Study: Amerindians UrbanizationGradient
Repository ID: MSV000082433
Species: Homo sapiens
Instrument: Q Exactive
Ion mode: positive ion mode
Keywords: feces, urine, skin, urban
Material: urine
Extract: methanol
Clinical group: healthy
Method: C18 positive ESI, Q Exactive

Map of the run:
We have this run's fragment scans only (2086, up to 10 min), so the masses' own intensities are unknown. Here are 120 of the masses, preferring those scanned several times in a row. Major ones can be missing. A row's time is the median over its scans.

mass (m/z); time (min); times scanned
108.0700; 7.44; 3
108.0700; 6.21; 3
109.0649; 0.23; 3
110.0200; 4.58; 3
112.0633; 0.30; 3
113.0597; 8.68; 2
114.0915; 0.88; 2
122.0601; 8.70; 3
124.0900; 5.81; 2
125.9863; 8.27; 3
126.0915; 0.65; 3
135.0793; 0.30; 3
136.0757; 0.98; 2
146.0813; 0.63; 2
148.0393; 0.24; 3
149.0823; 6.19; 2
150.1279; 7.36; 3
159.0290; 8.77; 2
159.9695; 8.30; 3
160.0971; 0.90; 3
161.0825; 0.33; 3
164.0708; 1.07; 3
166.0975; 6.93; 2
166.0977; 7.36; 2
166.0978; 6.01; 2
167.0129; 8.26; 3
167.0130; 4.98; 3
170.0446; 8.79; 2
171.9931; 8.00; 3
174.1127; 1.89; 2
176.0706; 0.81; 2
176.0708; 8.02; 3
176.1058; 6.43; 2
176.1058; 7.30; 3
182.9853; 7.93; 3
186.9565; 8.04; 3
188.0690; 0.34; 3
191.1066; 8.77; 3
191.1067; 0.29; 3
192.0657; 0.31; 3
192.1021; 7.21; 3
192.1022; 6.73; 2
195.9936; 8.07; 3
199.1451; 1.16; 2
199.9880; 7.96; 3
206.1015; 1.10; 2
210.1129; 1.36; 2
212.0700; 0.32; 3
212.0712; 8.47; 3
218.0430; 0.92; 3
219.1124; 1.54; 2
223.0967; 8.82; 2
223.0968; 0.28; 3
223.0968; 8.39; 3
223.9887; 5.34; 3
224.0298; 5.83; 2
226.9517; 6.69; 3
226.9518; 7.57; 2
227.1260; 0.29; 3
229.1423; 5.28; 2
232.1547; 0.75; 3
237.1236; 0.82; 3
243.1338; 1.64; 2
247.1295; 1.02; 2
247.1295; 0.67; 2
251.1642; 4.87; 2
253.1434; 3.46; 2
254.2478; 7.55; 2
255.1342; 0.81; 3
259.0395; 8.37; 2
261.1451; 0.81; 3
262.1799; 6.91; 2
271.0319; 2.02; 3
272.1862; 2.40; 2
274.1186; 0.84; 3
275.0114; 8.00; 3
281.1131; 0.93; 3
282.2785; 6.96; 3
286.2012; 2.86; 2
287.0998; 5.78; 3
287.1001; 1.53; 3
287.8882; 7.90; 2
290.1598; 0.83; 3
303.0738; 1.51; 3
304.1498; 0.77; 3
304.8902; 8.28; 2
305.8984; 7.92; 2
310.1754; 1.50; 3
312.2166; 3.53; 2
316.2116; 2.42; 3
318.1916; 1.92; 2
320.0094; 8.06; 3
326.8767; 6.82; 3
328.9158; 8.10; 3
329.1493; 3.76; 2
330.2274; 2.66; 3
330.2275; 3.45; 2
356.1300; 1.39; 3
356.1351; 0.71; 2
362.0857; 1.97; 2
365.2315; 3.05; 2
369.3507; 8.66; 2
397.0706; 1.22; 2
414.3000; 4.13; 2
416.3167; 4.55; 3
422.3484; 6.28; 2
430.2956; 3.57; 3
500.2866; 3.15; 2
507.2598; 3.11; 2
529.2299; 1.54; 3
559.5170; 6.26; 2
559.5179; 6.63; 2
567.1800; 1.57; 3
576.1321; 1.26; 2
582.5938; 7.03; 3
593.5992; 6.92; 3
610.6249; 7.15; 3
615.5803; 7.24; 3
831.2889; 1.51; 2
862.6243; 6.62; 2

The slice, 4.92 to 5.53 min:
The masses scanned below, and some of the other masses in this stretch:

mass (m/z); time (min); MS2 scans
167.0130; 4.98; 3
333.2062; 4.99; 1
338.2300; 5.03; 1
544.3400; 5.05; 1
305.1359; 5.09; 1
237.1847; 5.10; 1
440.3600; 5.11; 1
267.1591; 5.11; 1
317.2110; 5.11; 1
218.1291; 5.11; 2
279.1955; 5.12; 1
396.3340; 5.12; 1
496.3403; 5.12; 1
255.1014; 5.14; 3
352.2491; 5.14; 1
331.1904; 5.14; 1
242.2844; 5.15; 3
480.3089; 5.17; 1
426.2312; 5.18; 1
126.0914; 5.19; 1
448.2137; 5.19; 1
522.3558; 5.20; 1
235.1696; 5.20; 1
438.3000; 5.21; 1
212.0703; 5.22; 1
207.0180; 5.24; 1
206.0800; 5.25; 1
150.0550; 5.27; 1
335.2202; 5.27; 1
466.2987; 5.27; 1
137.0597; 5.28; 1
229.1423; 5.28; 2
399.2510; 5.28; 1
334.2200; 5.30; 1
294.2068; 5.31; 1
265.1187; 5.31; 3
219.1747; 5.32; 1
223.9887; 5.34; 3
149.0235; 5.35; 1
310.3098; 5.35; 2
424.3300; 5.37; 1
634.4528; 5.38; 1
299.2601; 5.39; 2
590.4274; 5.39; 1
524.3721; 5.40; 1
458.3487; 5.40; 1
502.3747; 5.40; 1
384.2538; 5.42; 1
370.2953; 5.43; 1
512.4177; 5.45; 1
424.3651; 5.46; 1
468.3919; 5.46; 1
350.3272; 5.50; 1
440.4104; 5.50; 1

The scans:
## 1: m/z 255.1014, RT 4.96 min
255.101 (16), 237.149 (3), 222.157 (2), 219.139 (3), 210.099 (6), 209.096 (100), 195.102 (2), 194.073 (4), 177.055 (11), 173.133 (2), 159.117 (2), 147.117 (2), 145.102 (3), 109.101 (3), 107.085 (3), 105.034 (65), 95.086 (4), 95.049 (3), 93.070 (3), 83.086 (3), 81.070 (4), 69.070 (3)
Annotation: Level 3: C16H14O3 | [M+H]+ | Ketoprofen or isomer | CC(C(=O)O)c1cccc(C(=O)c2ccccc2)c1. Class: Benzenoids > Benzene and substituted derivatives.
Fragment ions:
- 255.101 C16H15O3+ precursor
- 209.096 C15H13O+ (CH2O2 lost)
- 177.055 C10H9O3+ (C6H6 lost)
- 105.034 C7H5O+

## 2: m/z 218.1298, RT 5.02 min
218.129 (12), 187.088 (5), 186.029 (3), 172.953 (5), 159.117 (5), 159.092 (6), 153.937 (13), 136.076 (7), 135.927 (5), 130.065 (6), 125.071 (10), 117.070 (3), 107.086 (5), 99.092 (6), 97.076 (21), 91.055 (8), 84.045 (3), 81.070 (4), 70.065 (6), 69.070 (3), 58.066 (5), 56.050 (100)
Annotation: Likely Noramidopyrine, CNc1c(C)n(C)n(-c2ccccc2)c1=O (C12H15N3O, [M+H]+). Confidence 0.87. Likely class: Azoles.
Fragment ions:
- 218.129 C12H16N3O+ precursor
- 187.088 C11H11N2O+ (CH5N lost)
- 159.092 C10H11N2+ (C2H5NO lost)
- 136.076 C8H10NO+ (C4H6N2 lost)
- 130.065 C9H8N+ (C3H8N2O lost)
- 125.071 C6H9N2O+ (C6H7N lost)
- 107.086 C8H11+
- 99.092 C5H11N2+
- 97.076 C5H9N2+
- 91.055 C7H7+
- 81.070 C6H9+
- 70.065 C4H8N+
- 58.066 C3H8N+
- 56.050 C3H6N+
Candidates for C12H15N3O [M+H]+, with the chance of each:
- Noramidopyrine, CNc1c(C)n(C)n(-c2ccccc2)c1=O: 0.87
- none of these: 0.13

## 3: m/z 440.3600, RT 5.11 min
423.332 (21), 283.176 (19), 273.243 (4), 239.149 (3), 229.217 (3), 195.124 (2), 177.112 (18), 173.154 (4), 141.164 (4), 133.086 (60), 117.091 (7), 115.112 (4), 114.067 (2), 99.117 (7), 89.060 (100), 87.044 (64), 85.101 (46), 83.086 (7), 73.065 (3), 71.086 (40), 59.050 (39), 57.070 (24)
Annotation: C22H50NO7+; most likely C22H46O7 as [M+NH4]+. No structure assigned. Confidence 0.99. Likely class: Organooxygen compounds.
Fragment ions:
- 423.332 C22H47O7+ (NH3 lost)
- 283.176 C12H27O7+
- 177.112 C8H17O4+
- 173.154 C10H21O2+
- 133.086 C6H13O3+
- 117.091 C6H13O2+
- 99.117 C7H15+
- 89.060 C4H9O2+
- 87.044 C4H7O2+
- 85.101 C6H13+
- 83.086 C6H11+
- 71.086 C5H11+
- 59.050 C3H7O+
- 57.070 C4H9+
Candidates for C22H46O7 [M+NH4]+, with the chance of each:
- CCCCCCCCCCOCCOCCOCCOCCOCCOCCO: 0.44
- CC(C)CCCCCCCOCCOCCOCCOCCOCCOCCO: 0.07
- none of these: 0.49

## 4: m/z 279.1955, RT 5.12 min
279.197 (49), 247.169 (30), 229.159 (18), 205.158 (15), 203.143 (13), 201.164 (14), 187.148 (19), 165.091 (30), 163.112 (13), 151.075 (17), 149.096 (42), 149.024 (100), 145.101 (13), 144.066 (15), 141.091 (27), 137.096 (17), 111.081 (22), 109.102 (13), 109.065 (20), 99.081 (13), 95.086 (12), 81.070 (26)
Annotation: The ion is C17H27O3+. Confidence 1.00.
Fragment ions:
- 279.197 C17H27O3+ precursor
- 247.169 C16H23O2+ (CH4O lost)
- 229.159 C16H21O+
- 205.158 C14H21O+ (C3H6O2 lost)
- 203.143 C14H19O+ (C3H8O2 lost)
- 201.164 C15H21+ (C2H6O3 lost)
- 187.148 C14H19+ (C3H8O3 lost)
- 165.091 C10H13O2+
- 163.112 C11H15O+
- 151.075 C9H11O2+
- 149.096 C10H13O+
- 145.101 C11H13+
- 141.091 C8H13O2+
- 137.096 C9H13O+
- 111.081 C7H11O+
- 109.102 C8H13+
- 109.065 C7H9O+
- 99.081 C6H11O+
- 95.086 C7H11+
- 81.070 C6H9+

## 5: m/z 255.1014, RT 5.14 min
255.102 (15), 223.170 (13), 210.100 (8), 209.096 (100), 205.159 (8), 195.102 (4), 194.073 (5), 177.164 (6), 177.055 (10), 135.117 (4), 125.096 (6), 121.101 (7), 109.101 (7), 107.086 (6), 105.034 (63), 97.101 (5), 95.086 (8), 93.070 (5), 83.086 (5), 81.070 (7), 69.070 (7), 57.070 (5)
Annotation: Likely Ketoprofen, CC(C(=O)O)c1cccc(C(=O)c2ccccc2)c1 (C16H14O3, [M+H]+). Confidence 0.71. Likely class: Benzene and substituted derivatives.
Fragment ions:
- 255.102 C16H15O3+ precursor
- 209.096 C15H13O+ (CH2O2 lost)
- 177.055 C10H9O3+ (*C(=O)c1cccc(C(C)C(=O)O)c1)
- 107.086 C8H11+
- 105.034 C7H5O+ benzoyl
- 93.070 C7H9+
- 81.070 C6H9+
- 69.070 C5H9+
- 57.070 C4H9+
Candidates for C16H14O3 [M+H]+, with the chance of each:
- Ketoprofen, CC(C(=O)O)c1cccc(C(=O)c2ccccc2)c1: 0.71
- none of these: 0.29

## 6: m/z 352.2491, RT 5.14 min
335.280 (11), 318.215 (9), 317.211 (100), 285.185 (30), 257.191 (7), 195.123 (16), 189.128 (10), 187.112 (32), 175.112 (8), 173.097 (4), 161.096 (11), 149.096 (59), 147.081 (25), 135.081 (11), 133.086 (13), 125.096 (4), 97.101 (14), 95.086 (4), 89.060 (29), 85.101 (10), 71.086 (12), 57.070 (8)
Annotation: C20H34NO4+; most likely C20H30O4 as [M+NH4]+. No structure assigned. Confidence 0.98.
Fragment ions:
- 317.211 C20H29O3+ (H2O + NH3 lost)
- 285.185 C19H25O2+
- 257.191 C18H25O+
- 189.128 C13H17O+
- 187.112 C13H15O+
- 175.112 C12H15O+
- 173.097 C12H13O+
- 161.096 C11H13O+
- 149.096 C10H13O+
- 147.081 C10H11O+
- 135.081 C9H11O+
- 125.096 C8H13O+
- 97.101 C7H13+
- 85.101 C6H13+
- 71.086 C5H11+
- 57.070 C4H9+

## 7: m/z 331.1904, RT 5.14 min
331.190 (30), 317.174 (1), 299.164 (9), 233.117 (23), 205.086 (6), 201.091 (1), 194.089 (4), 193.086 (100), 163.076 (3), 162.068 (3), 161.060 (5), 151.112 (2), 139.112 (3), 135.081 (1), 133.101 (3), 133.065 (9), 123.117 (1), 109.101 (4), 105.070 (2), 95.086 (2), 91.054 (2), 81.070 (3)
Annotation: The ion is C20H27O4+. Confidence 0.99.
Fragment ions:
- 331.190 C20H27O4+ precursor
- 299.164 C19H23O3+ (CH4O lost)
- 233.117 C14H17O3+ (C6H10O lost)
- 205.086 C12H13O3+
- 193.086 C11H13O3+
- 161.060 C10H9O2+
- 133.065 C9H9O+
- 109.101 C8H13+

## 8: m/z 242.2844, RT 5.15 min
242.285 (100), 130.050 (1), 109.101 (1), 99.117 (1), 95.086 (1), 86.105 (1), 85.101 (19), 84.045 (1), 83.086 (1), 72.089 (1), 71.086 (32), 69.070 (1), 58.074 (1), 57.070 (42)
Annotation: The ion is C16H36N+. Confidence 1.00. Likely class: Organonitrogen compounds.
Fragment ions:
- 242.285 C16H36N+ precursor
- 85.101 C6H13+
- 71.086 C5H11+
- 57.070 C4H9+

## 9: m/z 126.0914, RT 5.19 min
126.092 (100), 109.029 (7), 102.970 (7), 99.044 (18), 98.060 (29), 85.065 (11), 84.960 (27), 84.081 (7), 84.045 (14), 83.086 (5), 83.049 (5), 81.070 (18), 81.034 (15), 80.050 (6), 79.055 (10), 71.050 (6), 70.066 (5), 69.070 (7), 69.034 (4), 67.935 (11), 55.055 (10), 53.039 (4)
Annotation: The ion is C7H12NO+. Confidence 0.92.
Fragment ions:
- 126.092 C7H12NO+ precursor
- 98.060 C5H8NO+ (C2H4 lost)
- 85.065 C5H9O+ (C2H3N lost)
- 84.081 C5H10N+ (C2H2O lost)
- 84.045 C4H6NO+ (C3H6 lost)
- 83.086 C6H11+ (HNCO lost)
- 83.049 C5H7O+ (C2H5N lost)
- 81.070 C6H9+ (CH3NO lost)
- 81.034 C5H5O+ (C2H7N lost)
- 80.050 C5H6N+ (C2H6O lost)
- 79.055 C6H7+ (CH5NO lost)
- 71.050 C4H7O+ (C3H5N lost)
- 70.066 C4H8N+ (C3H4O lost)
- 69.070 C5H9+ (C2H3NO lost)
- 69.034 C4H5O+ (C3H7N lost)
- 55.055 C4H7+ (C3H5NO lost)
- 53.039 C4H5+ (C3H7NO lost)

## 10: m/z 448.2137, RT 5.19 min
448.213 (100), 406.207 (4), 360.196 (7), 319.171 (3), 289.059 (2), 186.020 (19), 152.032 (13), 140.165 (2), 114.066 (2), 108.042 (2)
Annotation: C22H35NNaO5S+; most likely C22H35NO5S as [M+Na]+. No structure assigned. Confidence 0.97. Likely class: Carboxylic acids and derivatives.
Fragment ions:
- 448.213 C22H35NNaO5S+ precursor
- 406.207 C22H32NO4S+
- 360.196 C19H31NNaO2S+ (C3H4O3 lost)
- 319.171 C17H28NaO2S+
- 186.020 C5H9NNaO3S+
- 152.032 C5H7NNaO3+
- 108.042 C4H7NNaO+

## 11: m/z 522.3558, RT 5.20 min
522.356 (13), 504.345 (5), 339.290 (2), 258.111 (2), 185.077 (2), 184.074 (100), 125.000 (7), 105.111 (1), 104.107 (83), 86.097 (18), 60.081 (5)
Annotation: [M+H]+ of LPC 18:1, C26H52NO7P (rule-based lipid annotation).
Fragment ions:
- 522.356 C26H53NO7P+ precursor
- 504.345 C26H51NO6P+ (H2O lost)
- 184.074 C5H15NO4P+
- 125.000 C2H6O4P+
- 104.107 C5H14NO+
- 86.097 C5H12N+
- 60.081 C3H10N+

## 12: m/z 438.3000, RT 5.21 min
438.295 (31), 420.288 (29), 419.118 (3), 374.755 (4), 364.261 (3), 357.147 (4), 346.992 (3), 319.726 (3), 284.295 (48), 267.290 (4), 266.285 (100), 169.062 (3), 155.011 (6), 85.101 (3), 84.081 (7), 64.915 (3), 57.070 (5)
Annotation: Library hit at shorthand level: LPE O-16:1 | C21H44NO6P | [M+H]+. Class: ether lysophosphatidylethanolamine.
Fragment ions:
- 438.295 C21H45NO6P+ precursor
- 420.288 C21H43NO5P+ (H2O lost)
- 364.261 C18H39NO4P+ (C3H6O2 lost)
- 284.295 C18H38NO+
- 266.285 C18H36N+
- 155.011 C3H8O5P+
- 85.101 C6H13+
- 84.081 C5H10N+

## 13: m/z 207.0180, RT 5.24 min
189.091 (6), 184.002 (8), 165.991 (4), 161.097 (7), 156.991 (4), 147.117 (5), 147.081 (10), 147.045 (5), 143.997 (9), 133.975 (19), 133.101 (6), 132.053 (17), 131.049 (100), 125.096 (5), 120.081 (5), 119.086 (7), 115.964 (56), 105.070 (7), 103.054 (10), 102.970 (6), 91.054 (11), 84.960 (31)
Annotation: Probably not a sample metabolite as such: calcium adduct ion, CaC6H10NO3Na+. Confidence 0.63.

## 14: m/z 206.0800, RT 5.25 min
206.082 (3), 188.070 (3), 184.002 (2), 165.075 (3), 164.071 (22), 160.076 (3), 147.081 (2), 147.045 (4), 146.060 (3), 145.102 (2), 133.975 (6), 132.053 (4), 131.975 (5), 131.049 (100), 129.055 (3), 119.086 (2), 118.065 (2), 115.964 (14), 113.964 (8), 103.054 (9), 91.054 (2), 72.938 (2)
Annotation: C11H12NO3+; most likely C11H11NO3 as [M+H]+. No structure assigned. Confidence 0.82.
Fragment ions:
- 206.082 C11H12NO3+ precursor
- 164.071 C9H10NO2+ (C2H2O lost)
- 147.045 C9H7O2+ (C2H5NO lost)
- 131.049 C9H7O+ (C2H5NO2 lost)
- 103.054 C8H7+

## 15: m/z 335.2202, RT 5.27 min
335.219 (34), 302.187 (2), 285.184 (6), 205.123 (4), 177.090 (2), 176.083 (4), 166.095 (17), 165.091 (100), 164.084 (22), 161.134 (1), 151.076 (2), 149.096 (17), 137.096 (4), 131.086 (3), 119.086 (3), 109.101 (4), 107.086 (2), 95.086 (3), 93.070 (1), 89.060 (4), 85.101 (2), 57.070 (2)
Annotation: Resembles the [M+H]+ spectrum of 5'-Carboxy-alpha-chromanol (Cc1c(C)c2c(c(C)c1O)CCC(C)(CCCC(C)C(=O)O)O2, m/z 321.2060); the precursor differs by +CH2. Formula C20H30O4, [M+H]+. The formula is firmer than the structure.
Fragment ions:
- 335.219 C20H31O4+ precursor
- 205.123 C13H17O2+
- 165.091 C10H13O2+
- 164.084 C10H12O2+•
- 161.134 C12H17+
- 151.076 C9H11O2+
- 137.096 C9H13O+
- 131.086 C10H11+
- 119.086 C9H11+
- 109.101 C8H13+
- 107.086 C8H11+
- 95.086 C7H11+
- 93.070 C7H9+
- 85.101 C6H13+
- 57.070 C4H9+

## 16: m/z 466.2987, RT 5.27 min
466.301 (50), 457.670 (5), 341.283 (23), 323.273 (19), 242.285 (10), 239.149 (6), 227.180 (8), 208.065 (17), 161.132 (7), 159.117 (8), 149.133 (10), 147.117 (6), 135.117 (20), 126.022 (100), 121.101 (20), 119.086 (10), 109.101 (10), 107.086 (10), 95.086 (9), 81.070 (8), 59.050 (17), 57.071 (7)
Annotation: The ion is C26H44NO4S+. Confidence 1.00. Likely class: Steroids and steroid derivatives.
Fragment ions:
- 466.301 C26H44NO4S+ precursor
- 341.283 C24H37O+
- 323.273 C24H35+
- 242.285 C16H36N+
- 227.180 C17H23+
- 208.065 C7H14NO4S+
- 161.132 C12H17+
- 159.117 C12H15+
- 149.133 C11H17+
- 147.117 C11H15+
- 135.117 C10H15+
- 126.022 C2H8NO3S+
- 121.101 C9H13+
- 119.086 C9H11+
- 109.101 C8H13+
- 107.086 C8H11+
- 95.086 C7H11+
- 81.070 C6H9+
- 59.050 C3H7O+
- 57.071 C4H9+

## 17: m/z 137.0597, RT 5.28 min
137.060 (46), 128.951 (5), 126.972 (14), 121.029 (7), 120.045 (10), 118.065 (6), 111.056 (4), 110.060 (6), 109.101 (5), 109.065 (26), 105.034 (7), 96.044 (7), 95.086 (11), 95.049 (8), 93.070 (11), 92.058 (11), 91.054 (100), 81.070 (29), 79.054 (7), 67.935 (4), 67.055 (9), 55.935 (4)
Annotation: The ion is C8H9O2+. May be an in-source fragment. Confidence 1.00.
Fragment ions:
- 137.060 C8H9O2+ precursor
- 121.029 C7H5O2+ (CH4 lost)
- 109.065 C7H9O+ (CO lost)
- 105.034 C7H5O+ (CH4O lost)
- 95.049 C6H7O+ (C2H2O lost)
- 93.070 C7H9+ (CO2 lost)
- 91.054 C7H7+ (CH2O2 lost)
- 81.070 C6H9+ (C2O2 lost)
- 79.054 C6H7+ (C2H2O2 lost)
- 67.055 C5H7+ (C3H2O2 lost)

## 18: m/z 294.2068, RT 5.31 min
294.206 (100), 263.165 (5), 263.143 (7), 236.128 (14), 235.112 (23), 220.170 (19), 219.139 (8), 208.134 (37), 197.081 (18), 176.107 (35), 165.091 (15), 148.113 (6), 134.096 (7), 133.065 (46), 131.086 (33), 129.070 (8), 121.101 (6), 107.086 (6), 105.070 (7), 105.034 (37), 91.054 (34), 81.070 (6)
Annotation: The ion is C17H28NO3+. Confidence 0.99.
Fragment ions:
- 294.206 C17H28NO3+ precursor
- 263.165 C16H23O3+ (CH5N lost)
- 236.128 C13H18NO3+ (C4H10 lost)
- 220.170 C14H22NO+ (C3H6O2 lost)
- 219.139 C14H19O2+ (C3H9NO lost)
- 208.134 C12H18NO2+ (C5H10O lost)
- 176.107 C11H14NO+
- 165.091 C10H13O2+
- 148.113 C10H14N+
- 134.096 C9H12N+
- 133.065 C9H9O+
- 131.086 C10H11+
- 129.070 C10H9+
- 121.101 C9H13+
- 107.086 C8H11+
- 105.070 C8H9+
- 105.034 C7H5O+
- 91.054 C7H7+
- 81.070 C6H9+

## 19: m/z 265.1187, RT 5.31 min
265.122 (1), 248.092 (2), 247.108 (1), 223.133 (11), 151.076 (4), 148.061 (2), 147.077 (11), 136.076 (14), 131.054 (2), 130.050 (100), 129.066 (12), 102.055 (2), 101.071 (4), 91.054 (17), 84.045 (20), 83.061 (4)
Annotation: Neutral formula C13H16N2O4 ([M+H]+); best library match Phenylacetylglutamine, SMILES NC(=O)CCC(NC(=O)Cc1ccccc1)C(=O)O. Class: Carboxylic acids and derivatives.
Fragment ions:
- 265.122 C13H17N2O4+ precursor
- 248.092 C13H14NO4+ (NH3 lost)
- 247.108 C13H15N2O3+ (H2O lost)
- 147.077 C5H11N2O3+ (*NC(CCC(N)=O)C(=O)O)
- 136.076 C8H10NO+ (*NC(=O)Cc1ccccc1)
- 130.050 C5H8NO3+ (*C(CCC(N)=O)C(=O)O)
- 129.066 C5H9N2O2+
- 102.055 C4H8NO2+
- 101.071 C4H9N2O+
- 91.054 C7H7+ benzyl/tropylium
- 84.045 C4H6NO+
- 83.061 C4H7N2+

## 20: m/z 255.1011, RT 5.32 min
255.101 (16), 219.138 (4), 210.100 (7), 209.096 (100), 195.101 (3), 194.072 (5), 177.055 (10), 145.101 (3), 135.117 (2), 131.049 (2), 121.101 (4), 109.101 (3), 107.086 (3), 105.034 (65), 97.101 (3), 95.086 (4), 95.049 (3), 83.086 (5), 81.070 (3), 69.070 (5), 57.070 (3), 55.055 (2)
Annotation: Formula C16H14O3, ion [M+H]+. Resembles Ketoprofen (c1cccc(C(=O)c2cccc(C(C)C(=O)O)c2)c1) but not peak for peak; possibly an isomer. Compound class: Benzene and substituted derivatives.
Fragment ions:
- 255.101 C16H15O3+ precursor
- 209.096 C15H13O+ (CH2O2 lost)
- 177.055 C10H9O3+ (C6H6 lost)
- 131.049 C9H7O+
- 105.034 C7H5O+

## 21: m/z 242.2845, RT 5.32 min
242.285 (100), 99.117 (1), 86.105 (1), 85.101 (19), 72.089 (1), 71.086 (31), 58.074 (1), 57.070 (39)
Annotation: The ion is C16H36N+. Confidence 1.00. Likely class: Organonitrogen compounds.
Fragment ions:
- 242.285 C16H36N+ precursor
- 85.101 C6H13+
- 71.086 C5H11+
- 57.070 C4H9+

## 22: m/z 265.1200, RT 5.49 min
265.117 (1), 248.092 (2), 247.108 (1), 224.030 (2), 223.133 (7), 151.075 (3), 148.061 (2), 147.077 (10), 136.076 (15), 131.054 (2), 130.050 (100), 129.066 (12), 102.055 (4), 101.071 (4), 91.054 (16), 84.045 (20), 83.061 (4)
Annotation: [M+H]+ of Phenylacetylglutamine (C13H16N2O4); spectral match. NC(=O)CCC(NC(=O)Cc1ccccc1)C(=O)O. Class: Organic acids and derivatives > Carboxylic acids and derivatives.
Fragment ions:
- 265.117 C13H17N2O4+ precursor
- 248.092 C13H14NO4+ (NH3 lost)
- 247.108 C13H15N2O3+ (H2O lost)
- 147.077 C5H11N2O3+ (*NC(CCC(N)=O)C(=O)O)
- 136.076 C8H10NO+ (*NC(=O)Cc1ccccc1)
- 130.050 C5H8NO3+ (*C(CCC(N)=O)C(=O)O)
- 129.066 C5H9N2O2+
- 102.055 C4H8NO2+
- 101.071 C4H9N2O+
- 91.054 C7H7+ benzyl/tropylium
- 84.045 C4H6NO+
- 83.061 C4H7N2+

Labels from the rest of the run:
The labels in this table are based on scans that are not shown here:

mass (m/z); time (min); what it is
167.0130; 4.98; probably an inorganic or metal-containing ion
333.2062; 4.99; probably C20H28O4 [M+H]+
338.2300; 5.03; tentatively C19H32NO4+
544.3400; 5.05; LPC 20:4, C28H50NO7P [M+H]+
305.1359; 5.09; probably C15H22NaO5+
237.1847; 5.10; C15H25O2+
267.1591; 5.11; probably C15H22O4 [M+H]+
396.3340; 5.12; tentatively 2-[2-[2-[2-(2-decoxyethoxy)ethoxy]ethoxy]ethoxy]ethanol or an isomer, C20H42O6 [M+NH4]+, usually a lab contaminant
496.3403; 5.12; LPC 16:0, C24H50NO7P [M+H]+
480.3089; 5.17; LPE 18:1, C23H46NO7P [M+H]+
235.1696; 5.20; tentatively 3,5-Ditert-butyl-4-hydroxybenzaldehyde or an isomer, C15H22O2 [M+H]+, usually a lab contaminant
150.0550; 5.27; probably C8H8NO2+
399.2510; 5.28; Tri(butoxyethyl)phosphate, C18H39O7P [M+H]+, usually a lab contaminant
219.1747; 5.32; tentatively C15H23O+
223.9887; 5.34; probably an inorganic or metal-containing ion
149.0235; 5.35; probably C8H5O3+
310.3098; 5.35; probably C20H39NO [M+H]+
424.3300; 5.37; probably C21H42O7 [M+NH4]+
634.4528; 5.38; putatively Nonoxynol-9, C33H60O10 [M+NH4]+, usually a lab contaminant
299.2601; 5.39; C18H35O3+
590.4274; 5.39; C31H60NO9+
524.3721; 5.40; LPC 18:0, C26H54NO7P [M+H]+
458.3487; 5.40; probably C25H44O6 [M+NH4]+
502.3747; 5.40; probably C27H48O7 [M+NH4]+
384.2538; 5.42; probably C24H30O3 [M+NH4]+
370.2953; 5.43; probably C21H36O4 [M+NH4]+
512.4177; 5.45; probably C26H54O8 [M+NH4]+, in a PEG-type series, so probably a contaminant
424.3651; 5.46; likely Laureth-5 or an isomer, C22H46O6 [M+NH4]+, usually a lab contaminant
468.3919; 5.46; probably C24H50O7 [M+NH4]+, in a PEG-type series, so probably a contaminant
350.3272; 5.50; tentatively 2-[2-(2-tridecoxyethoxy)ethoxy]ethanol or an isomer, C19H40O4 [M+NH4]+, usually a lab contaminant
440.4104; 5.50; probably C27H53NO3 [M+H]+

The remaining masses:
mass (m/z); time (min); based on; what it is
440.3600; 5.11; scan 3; probably C22H46O7 [M+NH4]+
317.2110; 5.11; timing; probably [M+H-H2O]+ of the molecule that gives 352.2491 (C20H30O4)
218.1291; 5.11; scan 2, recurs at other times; likely Noramidopyrine, C12H15N3O [M+H]+ (perhaps background, or a peak's tail)
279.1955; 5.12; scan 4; C17H27O3+
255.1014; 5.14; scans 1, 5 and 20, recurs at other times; likely Ketoprofen, C16H14O3 [M+H]+ (perhaps background, or a peak's tail)
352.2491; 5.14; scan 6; probably C20H30O4 [M+NH4]+
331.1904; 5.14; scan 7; C20H27O4+
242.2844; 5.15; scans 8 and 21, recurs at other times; C16H36N+ (perhaps background, or a peak's tail)
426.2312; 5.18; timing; probably [M+H]+ of the molecule that gives 448.2137 (C22H35NO5S)
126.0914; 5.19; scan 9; C7H12NO+
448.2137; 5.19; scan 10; probably C22H35NO5S [M+Na]+
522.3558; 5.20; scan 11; LPC 18:1, C26H52NO7P [M+H]+
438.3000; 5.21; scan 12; putatively LPE O-16:1, C21H44NO6P [M+H]+
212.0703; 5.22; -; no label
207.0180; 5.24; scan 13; probably a calcium adduct ion
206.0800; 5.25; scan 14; probably C11H11NO3 [M+H]+
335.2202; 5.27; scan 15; probably C20H30O4 [M+H]+
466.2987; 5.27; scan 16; C26H44NO4S+
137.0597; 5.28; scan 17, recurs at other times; C8H9O2+ (perhaps background, or a peak's tail)
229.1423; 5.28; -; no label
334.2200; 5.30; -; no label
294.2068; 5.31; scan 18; C17H28NO3+
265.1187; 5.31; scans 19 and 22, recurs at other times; putatively Phenylacetylglutamine, C13H16N2O4 [M+H]+ (perhaps background, or a peak's tail)

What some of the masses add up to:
- At 5.14 min, 2 masses probably come from one molecule, C20H30O4: 352.2491 [M+NH4]+ and 317.2110 [M+H-H2O]+.
- At 5.19 min, 2 masses probably come from one molecule, C22H35NO5S: 448.2137 [M+Na]+ and 426.2312 [M+H]+.